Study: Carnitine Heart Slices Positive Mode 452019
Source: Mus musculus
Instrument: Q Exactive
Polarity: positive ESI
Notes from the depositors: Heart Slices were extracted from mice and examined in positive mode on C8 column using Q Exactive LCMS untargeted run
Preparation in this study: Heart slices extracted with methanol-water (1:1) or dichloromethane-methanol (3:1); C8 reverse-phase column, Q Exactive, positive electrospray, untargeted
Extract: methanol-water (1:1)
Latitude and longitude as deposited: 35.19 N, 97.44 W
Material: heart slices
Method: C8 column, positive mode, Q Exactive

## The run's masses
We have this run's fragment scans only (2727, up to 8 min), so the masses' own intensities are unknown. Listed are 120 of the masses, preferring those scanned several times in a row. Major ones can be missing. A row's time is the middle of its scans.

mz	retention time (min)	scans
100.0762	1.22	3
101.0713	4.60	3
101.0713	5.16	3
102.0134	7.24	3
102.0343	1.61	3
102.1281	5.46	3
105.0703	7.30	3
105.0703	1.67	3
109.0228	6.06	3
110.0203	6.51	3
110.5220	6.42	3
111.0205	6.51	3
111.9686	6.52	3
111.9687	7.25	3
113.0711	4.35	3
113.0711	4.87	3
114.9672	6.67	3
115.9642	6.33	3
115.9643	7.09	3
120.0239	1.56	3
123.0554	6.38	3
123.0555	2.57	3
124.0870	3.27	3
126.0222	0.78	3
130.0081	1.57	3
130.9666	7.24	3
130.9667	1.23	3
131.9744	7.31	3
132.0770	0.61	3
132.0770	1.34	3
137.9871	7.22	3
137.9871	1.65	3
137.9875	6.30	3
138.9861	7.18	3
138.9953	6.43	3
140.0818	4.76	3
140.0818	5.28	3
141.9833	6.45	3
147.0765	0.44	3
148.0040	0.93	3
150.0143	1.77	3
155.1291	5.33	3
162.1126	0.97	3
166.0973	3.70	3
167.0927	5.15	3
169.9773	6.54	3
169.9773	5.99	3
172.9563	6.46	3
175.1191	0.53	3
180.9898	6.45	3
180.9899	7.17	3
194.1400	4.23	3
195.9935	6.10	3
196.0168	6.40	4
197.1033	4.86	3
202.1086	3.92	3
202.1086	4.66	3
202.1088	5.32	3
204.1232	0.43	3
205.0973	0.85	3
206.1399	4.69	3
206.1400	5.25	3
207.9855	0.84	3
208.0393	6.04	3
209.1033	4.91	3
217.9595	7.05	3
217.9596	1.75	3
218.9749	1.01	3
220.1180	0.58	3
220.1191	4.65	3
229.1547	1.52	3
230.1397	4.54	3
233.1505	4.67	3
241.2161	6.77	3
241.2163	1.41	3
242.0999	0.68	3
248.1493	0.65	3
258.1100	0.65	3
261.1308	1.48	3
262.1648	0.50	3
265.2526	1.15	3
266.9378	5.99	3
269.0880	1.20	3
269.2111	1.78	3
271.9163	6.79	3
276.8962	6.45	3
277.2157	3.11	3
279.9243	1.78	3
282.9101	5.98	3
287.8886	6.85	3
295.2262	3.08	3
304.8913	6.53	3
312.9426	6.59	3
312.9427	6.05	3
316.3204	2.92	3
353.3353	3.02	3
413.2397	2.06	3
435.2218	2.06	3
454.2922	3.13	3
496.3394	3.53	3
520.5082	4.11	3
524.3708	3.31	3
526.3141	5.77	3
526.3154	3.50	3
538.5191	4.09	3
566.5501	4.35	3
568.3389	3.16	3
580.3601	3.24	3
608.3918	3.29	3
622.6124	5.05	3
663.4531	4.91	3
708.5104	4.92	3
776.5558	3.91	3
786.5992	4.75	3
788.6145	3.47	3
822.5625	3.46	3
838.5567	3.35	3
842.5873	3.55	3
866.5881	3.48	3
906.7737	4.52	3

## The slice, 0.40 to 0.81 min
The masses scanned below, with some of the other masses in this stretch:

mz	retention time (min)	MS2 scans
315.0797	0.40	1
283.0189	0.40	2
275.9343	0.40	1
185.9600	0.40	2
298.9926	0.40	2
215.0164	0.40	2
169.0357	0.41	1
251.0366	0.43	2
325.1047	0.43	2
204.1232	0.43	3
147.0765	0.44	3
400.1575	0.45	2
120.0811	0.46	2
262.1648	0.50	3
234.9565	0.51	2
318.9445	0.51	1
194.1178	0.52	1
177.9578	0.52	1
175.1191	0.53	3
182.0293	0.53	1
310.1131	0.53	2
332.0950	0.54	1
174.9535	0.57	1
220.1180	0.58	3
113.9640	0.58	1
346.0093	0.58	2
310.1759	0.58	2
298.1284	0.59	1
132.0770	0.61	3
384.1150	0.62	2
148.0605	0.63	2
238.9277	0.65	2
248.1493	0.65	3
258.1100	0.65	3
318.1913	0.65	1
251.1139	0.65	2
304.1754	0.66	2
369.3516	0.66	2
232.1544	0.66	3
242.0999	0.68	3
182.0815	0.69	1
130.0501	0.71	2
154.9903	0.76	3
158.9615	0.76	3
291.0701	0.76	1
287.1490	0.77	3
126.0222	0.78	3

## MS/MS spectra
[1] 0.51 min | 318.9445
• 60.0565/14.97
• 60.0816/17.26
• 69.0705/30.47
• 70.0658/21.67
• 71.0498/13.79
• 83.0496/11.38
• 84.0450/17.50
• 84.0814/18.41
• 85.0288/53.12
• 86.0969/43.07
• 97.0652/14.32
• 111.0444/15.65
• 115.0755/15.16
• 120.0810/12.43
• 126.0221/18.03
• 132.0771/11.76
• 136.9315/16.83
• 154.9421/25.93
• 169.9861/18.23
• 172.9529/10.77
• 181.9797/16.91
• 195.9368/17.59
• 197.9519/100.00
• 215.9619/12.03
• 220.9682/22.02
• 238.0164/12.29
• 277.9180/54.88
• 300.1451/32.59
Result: Neutral losses: H3PO4 to 220.9682. Small ions: 111.0444 C6H7O2+, 97.0652 C6H9O+, 86.0969 C5H12N+, 85.0288 C4H5O2+, 84.0814 C5H10N+, 84.0450 C4H6NO+, 83.0496 C5H7O+, 71.0498 C4H7O+, 70.0658 C4H8N+, 69.0705 C5H9+, 60.0816 C3H10N+.

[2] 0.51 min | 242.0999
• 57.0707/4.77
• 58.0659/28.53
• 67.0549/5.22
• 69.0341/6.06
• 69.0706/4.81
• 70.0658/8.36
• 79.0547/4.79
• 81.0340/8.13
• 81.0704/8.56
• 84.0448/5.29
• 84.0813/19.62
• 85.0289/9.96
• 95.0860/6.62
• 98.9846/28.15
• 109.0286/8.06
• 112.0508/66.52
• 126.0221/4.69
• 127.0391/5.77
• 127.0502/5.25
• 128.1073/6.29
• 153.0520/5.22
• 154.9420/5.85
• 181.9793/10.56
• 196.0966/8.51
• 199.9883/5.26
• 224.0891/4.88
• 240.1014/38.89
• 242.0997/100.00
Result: Ion formula probably C9H17NNaO5+. This scan alone may not settle the call.
Assigned peaks:
- 57.0707 C4H9+
- 58.0659 C3H8N+
- 67.0549 C5H7+
- 69.0341 C4H5O+
- 69.0706 C5H9+
- 70.0658 C4H8N+
- 79.0547 C6H7+
- 81.0340 C5H5O+
- 81.0704 C6H9+
- 84.0448 C4H6NO+
- 84.0813 C5H10N+
- 85.0289 C4H5O2+
- 95.0860 C7H11+
- 109.0286 C6H5O2+
- 127.0391 C6H7O3+
- 128.1073 C7H14NO+
- 153.0520 C6H10NaO3+ (loss of C3H7NO2)
- 224.0891 C9H15NNaO4+ (loss of H2O)
- 242.0997 C9H17NNaO5+ (precursor)
Chance of each structure for C9H17NO5 [M+Na]+:
- pantothenic acid, CC(C)(CO)C(O)C(=O)NCCC(=O)O, p=11%
- other, p=89%

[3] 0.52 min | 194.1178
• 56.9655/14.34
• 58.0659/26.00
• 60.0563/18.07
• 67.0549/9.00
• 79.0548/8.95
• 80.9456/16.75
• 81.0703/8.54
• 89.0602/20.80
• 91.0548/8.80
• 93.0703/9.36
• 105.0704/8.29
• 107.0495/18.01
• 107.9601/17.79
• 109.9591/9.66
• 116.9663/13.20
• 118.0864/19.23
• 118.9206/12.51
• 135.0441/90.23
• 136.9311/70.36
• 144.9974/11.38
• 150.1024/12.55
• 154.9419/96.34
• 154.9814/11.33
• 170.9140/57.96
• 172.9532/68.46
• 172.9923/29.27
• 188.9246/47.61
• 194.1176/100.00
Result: Ion formula probably C11H16NO2+. This scan alone may not settle the call. Some main peaks are unassigned, so the spectrum may be mixed.

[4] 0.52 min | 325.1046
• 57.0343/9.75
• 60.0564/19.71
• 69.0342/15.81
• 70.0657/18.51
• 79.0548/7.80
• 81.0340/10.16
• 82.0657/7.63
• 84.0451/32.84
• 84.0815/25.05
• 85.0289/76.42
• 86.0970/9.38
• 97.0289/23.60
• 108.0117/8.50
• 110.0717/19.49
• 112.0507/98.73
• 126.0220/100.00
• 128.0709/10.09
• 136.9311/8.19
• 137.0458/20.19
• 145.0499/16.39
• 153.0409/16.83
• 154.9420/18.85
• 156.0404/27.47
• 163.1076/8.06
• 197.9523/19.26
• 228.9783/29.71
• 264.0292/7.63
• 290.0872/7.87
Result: Small ions: 163.1076 C6H15N2O3+, 128.0709 C6H10NO2+, 112.0507 C4H6N3O+, 110.0717 C5H8N3+, 97.0289 C5H5O2+, 86.0970 C5H12N+, 85.0289 C4H5O2+, 84.0815 C5H10N+, 84.0451 C4H6NO+, 82.0657 C5H8N+, 81.0340 C5H5O+, 79.0548 C6H7+, 70.0657 C4H8N+, 69.0342 C4H5O+, 57.0343 C3H5O+.

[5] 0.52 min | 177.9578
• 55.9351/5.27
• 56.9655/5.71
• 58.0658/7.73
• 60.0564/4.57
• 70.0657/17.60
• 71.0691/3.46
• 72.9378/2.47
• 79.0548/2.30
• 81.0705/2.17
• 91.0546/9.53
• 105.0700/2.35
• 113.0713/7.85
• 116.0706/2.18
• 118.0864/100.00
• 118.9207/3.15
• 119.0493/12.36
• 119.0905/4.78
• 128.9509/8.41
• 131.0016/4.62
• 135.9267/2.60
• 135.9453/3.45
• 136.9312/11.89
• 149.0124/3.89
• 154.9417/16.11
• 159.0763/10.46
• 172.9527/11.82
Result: No confident match or formula.

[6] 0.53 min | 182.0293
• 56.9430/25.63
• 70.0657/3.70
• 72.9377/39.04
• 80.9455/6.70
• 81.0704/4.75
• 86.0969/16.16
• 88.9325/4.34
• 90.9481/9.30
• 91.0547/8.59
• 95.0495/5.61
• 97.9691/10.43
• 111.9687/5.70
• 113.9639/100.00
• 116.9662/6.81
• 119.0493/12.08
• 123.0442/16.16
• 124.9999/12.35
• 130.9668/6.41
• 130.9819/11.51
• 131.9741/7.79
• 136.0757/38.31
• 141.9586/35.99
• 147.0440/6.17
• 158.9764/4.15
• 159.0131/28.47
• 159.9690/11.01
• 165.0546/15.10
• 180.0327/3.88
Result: Likely inorganic or metal-containing ion. This scan alone may not settle the call.

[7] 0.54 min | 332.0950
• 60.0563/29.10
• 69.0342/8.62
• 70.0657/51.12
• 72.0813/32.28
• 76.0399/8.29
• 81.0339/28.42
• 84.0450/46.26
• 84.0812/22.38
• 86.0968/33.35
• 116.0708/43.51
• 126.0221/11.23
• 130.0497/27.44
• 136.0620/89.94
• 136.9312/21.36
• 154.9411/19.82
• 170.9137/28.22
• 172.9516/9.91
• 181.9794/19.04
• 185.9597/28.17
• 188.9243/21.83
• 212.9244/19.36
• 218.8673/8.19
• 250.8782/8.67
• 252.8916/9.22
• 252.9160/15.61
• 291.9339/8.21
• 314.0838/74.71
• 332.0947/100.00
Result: Ion formula probably C11H19NNaO9+. This scan alone may not settle the call.

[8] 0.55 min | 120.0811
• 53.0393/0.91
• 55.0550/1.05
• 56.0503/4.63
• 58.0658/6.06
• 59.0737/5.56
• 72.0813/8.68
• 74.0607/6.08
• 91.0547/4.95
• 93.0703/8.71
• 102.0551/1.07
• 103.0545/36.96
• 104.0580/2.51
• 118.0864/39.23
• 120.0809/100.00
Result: Ion formula C8H10N+; adduct and structure open.

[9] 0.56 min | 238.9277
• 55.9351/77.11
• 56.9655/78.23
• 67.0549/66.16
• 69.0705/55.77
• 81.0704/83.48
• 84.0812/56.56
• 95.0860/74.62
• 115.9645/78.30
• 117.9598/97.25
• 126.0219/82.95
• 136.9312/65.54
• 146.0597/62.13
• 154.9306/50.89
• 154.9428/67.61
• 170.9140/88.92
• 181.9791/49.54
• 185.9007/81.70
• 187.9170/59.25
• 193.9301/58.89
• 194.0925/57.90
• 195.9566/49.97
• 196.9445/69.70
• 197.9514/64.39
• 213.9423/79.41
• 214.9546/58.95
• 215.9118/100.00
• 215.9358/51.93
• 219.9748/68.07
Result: Likely inorganic or metal-containing ion.

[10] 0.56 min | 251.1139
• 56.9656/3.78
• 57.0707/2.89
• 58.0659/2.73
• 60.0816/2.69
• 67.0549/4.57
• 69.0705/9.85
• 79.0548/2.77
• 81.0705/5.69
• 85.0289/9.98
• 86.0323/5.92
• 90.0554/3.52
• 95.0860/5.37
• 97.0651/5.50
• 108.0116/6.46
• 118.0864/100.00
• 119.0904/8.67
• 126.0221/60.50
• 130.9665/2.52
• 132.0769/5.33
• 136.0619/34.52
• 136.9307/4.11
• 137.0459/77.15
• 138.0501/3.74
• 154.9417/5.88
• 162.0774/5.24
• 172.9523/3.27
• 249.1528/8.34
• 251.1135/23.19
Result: Ranked ion formulas (unconfirmed): C11H15N4O3+ 0.68. If C11H15N4O3+: peaks explained: 137.0459 C5H5N4O+, 132.0769 C4H10N3O2+, 118.0864 C5H12NO2+, 97.0651 C6H9O+, 95.0860 C7H11+, 85.0289 C4H5O2+, 81.0705 C6H9+, 69.0705 C5H9+, 67.0549 C5H7+.

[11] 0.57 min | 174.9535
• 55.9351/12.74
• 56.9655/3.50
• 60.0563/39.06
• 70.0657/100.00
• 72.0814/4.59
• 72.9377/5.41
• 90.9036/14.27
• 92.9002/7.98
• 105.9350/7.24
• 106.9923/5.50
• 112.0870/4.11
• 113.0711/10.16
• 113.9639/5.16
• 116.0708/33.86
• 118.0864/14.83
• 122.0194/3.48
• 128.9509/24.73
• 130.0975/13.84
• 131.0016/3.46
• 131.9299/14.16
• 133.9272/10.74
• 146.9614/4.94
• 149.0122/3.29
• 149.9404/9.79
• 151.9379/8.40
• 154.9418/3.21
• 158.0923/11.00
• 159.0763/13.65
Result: Likely inorganic or metal-containing ion. This scan alone may not settle the call.

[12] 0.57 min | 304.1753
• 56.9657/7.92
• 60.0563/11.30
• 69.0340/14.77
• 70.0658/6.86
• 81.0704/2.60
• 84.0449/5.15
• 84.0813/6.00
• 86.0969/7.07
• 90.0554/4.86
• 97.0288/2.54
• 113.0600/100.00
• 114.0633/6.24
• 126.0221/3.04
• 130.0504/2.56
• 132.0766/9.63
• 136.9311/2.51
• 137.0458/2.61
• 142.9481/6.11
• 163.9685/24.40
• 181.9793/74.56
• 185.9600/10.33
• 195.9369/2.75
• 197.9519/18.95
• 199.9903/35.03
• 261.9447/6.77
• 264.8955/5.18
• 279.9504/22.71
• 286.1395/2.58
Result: Likely C=C(C)C(=O)OCCOCCOCCOC(=O)C(=C)C (C14H22O6, [M+NH4]+). Some main peaks are unassigned, so the spectrum may be mixed.

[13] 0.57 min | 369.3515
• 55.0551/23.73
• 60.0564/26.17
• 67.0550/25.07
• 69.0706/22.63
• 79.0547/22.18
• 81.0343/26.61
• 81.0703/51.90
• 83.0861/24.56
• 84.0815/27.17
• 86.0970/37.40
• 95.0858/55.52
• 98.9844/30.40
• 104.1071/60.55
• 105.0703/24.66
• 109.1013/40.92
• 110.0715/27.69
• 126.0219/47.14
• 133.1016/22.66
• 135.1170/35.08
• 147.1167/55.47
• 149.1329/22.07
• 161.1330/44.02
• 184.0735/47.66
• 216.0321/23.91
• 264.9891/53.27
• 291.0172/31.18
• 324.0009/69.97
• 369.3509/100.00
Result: Small ions: 161.1330 C12H17+, 149.1329 C11H17+, 147.1167 C11H15+, 135.1170 C10H15+, 133.1016 C10H13+, 110.0715 C5H8N3+, 109.1013 C8H13+, 105.0703 C8H9+, 104.1071 C5H14NO+, 95.0858 C7H11+, 86.0970 C5H12N+, 84.0815 C5H10N+, 83.0861 C6H11+, 81.0703 C6H9+, 81.0343 C5H5O+, 79.0547 C6H7+, 69.0706 C5H9+, 67.0550 C5H7+, 55.0551 C4H7+.

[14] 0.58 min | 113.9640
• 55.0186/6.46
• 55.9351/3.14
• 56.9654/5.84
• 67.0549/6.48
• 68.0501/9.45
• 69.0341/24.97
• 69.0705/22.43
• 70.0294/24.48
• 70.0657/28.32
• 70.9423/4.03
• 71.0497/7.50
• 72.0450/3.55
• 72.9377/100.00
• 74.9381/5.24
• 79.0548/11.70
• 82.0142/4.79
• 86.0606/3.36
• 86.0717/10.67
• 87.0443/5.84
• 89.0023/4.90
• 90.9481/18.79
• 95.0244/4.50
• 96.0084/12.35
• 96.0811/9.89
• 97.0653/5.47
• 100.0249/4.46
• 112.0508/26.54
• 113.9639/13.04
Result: No annotation.

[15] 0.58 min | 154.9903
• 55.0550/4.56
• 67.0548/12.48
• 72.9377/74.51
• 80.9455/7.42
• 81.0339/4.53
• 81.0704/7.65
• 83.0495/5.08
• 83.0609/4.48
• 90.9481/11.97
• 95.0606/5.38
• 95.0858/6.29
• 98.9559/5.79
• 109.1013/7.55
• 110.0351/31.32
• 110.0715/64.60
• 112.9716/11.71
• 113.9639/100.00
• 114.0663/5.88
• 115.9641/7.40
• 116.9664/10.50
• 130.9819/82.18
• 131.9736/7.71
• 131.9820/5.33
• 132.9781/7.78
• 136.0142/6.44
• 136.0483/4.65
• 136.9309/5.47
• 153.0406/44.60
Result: Reads as iron adduct ion (FeC4H7N2O+). This scan alone may not settle the call.

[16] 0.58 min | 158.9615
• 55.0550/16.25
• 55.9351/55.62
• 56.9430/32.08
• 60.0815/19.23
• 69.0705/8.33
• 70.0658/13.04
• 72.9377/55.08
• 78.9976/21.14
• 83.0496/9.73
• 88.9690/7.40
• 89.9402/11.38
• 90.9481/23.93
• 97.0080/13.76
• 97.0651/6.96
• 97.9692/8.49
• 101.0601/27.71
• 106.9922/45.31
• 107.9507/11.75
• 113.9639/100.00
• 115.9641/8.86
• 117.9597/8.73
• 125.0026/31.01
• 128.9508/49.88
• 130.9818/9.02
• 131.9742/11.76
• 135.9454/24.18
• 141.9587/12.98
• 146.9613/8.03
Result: Likely salt cluster ion.

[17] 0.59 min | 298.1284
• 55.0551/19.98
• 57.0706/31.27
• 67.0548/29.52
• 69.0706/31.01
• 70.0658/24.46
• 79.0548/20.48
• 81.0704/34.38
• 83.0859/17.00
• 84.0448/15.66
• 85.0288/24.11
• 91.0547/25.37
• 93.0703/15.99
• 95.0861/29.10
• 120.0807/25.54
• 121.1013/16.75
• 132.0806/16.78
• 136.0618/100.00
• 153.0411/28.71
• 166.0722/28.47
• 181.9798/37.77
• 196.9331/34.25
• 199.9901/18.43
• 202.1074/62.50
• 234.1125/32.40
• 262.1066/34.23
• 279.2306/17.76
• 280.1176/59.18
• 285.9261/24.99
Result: C14H20NO6+; most likely C14H19NO6 as [M+H]+. No structure assigned. This scan alone may not settle the call.
Assigned peaks:
- 55.0551 C4H7+
- 57.0706 C4H9+
- 67.0548 C5H7+
- 69.0706 C5H9+
- 70.0658 C4H8N+
- 79.0548 C6H7+
- 81.0704 C6H9+
- 83.0859 C6H11+
- 84.0448 C4H6NO+
- 85.0288 C4H5O2+
- 91.0547 C7H7+
- 93.0703 C7H9+
- 95.0861 C7H11+
- 120.0807 C8H10N+
- 121.1013 C9H13+
- 132.0806 C9H10N+
- 136.0618 C4H10NO4+
- 166.0722 C5H12NO5+
- 202.1074 C9H16NO4+ (loss of C5H4O2)
- 234.1125 C13H16NO3+ (loss of CH2O2 + H2O)
- 280.1176 C14H18NO5+ (loss of H2O)
Chance of each structure for C14H19NO6 [M+H]+:
- O=C(O)C(Cc1ccccc1)NCC(=O)C(O)C(O)CO, p=16%
- O=C(O)C(Cc1ccccc1)NCC1(O)OCC(O)C1O, p=12%
- other, p=72%

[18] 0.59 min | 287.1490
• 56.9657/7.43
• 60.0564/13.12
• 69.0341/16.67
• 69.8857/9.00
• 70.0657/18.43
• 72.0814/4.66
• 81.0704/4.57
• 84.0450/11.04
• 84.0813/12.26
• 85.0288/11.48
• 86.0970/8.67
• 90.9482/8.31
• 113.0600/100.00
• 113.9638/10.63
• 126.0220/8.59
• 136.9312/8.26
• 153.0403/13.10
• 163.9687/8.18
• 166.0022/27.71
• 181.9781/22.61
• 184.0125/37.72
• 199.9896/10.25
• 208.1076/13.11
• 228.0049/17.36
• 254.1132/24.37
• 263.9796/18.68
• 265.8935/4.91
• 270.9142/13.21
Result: Small ions: 113.0600 C6H9O2+, 86.0970 C5H12N+, 85.0288 C4H5O2+, 84.0813 C5H10N+, 84.0450 C4H6NO+, 70.0657 C4H8N+, 69.0341 C4H5O+.

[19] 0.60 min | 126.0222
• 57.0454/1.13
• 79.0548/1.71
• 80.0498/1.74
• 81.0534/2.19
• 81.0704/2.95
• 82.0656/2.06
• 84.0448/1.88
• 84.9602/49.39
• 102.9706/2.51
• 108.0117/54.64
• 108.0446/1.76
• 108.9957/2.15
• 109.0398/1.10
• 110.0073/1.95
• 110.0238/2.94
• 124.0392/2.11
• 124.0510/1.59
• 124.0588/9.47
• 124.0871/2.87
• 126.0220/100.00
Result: Best structure, with high confidence: Taurine, NCCS(=O)(=O)O (C2H7NO3S, [M+H]+).

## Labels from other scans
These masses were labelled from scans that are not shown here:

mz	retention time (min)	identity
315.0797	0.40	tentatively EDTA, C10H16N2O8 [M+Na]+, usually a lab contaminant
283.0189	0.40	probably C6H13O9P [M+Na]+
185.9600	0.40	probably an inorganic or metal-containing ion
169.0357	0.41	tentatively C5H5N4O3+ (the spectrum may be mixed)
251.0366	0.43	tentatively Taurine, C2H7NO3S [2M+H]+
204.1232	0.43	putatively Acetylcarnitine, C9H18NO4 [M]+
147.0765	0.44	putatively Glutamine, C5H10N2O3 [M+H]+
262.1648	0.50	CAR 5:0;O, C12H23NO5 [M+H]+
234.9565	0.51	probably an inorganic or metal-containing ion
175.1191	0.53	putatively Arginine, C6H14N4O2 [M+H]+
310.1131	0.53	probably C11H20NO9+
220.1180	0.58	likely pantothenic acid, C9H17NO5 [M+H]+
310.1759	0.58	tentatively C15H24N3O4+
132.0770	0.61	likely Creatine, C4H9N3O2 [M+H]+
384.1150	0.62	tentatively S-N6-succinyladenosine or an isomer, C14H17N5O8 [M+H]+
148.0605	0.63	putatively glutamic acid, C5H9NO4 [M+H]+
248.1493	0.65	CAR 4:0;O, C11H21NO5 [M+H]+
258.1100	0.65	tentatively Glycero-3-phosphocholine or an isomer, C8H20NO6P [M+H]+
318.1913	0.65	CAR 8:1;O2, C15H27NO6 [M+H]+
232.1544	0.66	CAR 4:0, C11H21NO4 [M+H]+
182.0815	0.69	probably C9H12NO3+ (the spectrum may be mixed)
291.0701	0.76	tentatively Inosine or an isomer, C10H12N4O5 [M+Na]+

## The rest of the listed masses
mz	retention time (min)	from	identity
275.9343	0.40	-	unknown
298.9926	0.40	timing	probably [M+K]+ of the molecule that gives 283.0189 (C6H13O9P)
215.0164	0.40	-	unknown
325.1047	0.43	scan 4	unknown
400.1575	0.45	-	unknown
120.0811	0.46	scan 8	probably C8H10N+
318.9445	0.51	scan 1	unknown
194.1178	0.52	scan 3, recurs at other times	tentatively C11H16NO2+ (the spectrum may be mixed) (perhaps background, or a peak's tail)
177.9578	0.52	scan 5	unknown
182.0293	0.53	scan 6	probably an inorganic or metal-containing ion
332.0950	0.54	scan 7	tentatively C11H19NNaO9+
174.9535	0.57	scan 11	probably an inorganic or metal-containing ion
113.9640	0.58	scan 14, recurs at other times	unknown (perhaps background, or a peak's tail)
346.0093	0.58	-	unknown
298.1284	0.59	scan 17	probably C14H19NO6 [M+H]+
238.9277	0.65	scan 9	probably an inorganic or metal-containing ion
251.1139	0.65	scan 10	unknown
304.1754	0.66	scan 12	likely C=C(C)C(=O)OCCOCCOCCOC(=O)C(=C)C, C14H22O6 [M+NH4]+ (the spectrum may be mixed), usually a lab contaminant
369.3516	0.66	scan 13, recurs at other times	unknown (perhaps background, or a peak's tail)
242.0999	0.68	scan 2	tentatively C9H17NNaO5+
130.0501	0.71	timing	probably [M+H-H2O]+ of the molecule that gives 148.0605 (putatively glutamic acid)
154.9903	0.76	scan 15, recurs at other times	probably an iron adduct ion (perhaps background, or a peak's tail)
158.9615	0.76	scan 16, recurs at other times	probably a salt cluster ion (perhaps background, or a peak's tail)
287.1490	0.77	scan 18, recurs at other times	unknown (perhaps background, or a peak's tail)
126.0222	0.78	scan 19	likely Taurine, C2H7NO3S [M+H]+

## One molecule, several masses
- At 0.40 min, 2 masses probably come from one molecule, C6H13O9P: 283.0189 [M+Na]+ and 298.9926 [M+K]+.
- At 0.63 min, 2 masses probably come from one molecule, putatively glutamic acid (C5H9NO4): 148.0605 [M+H]+ and 130.0501 [M+H-H2O]+.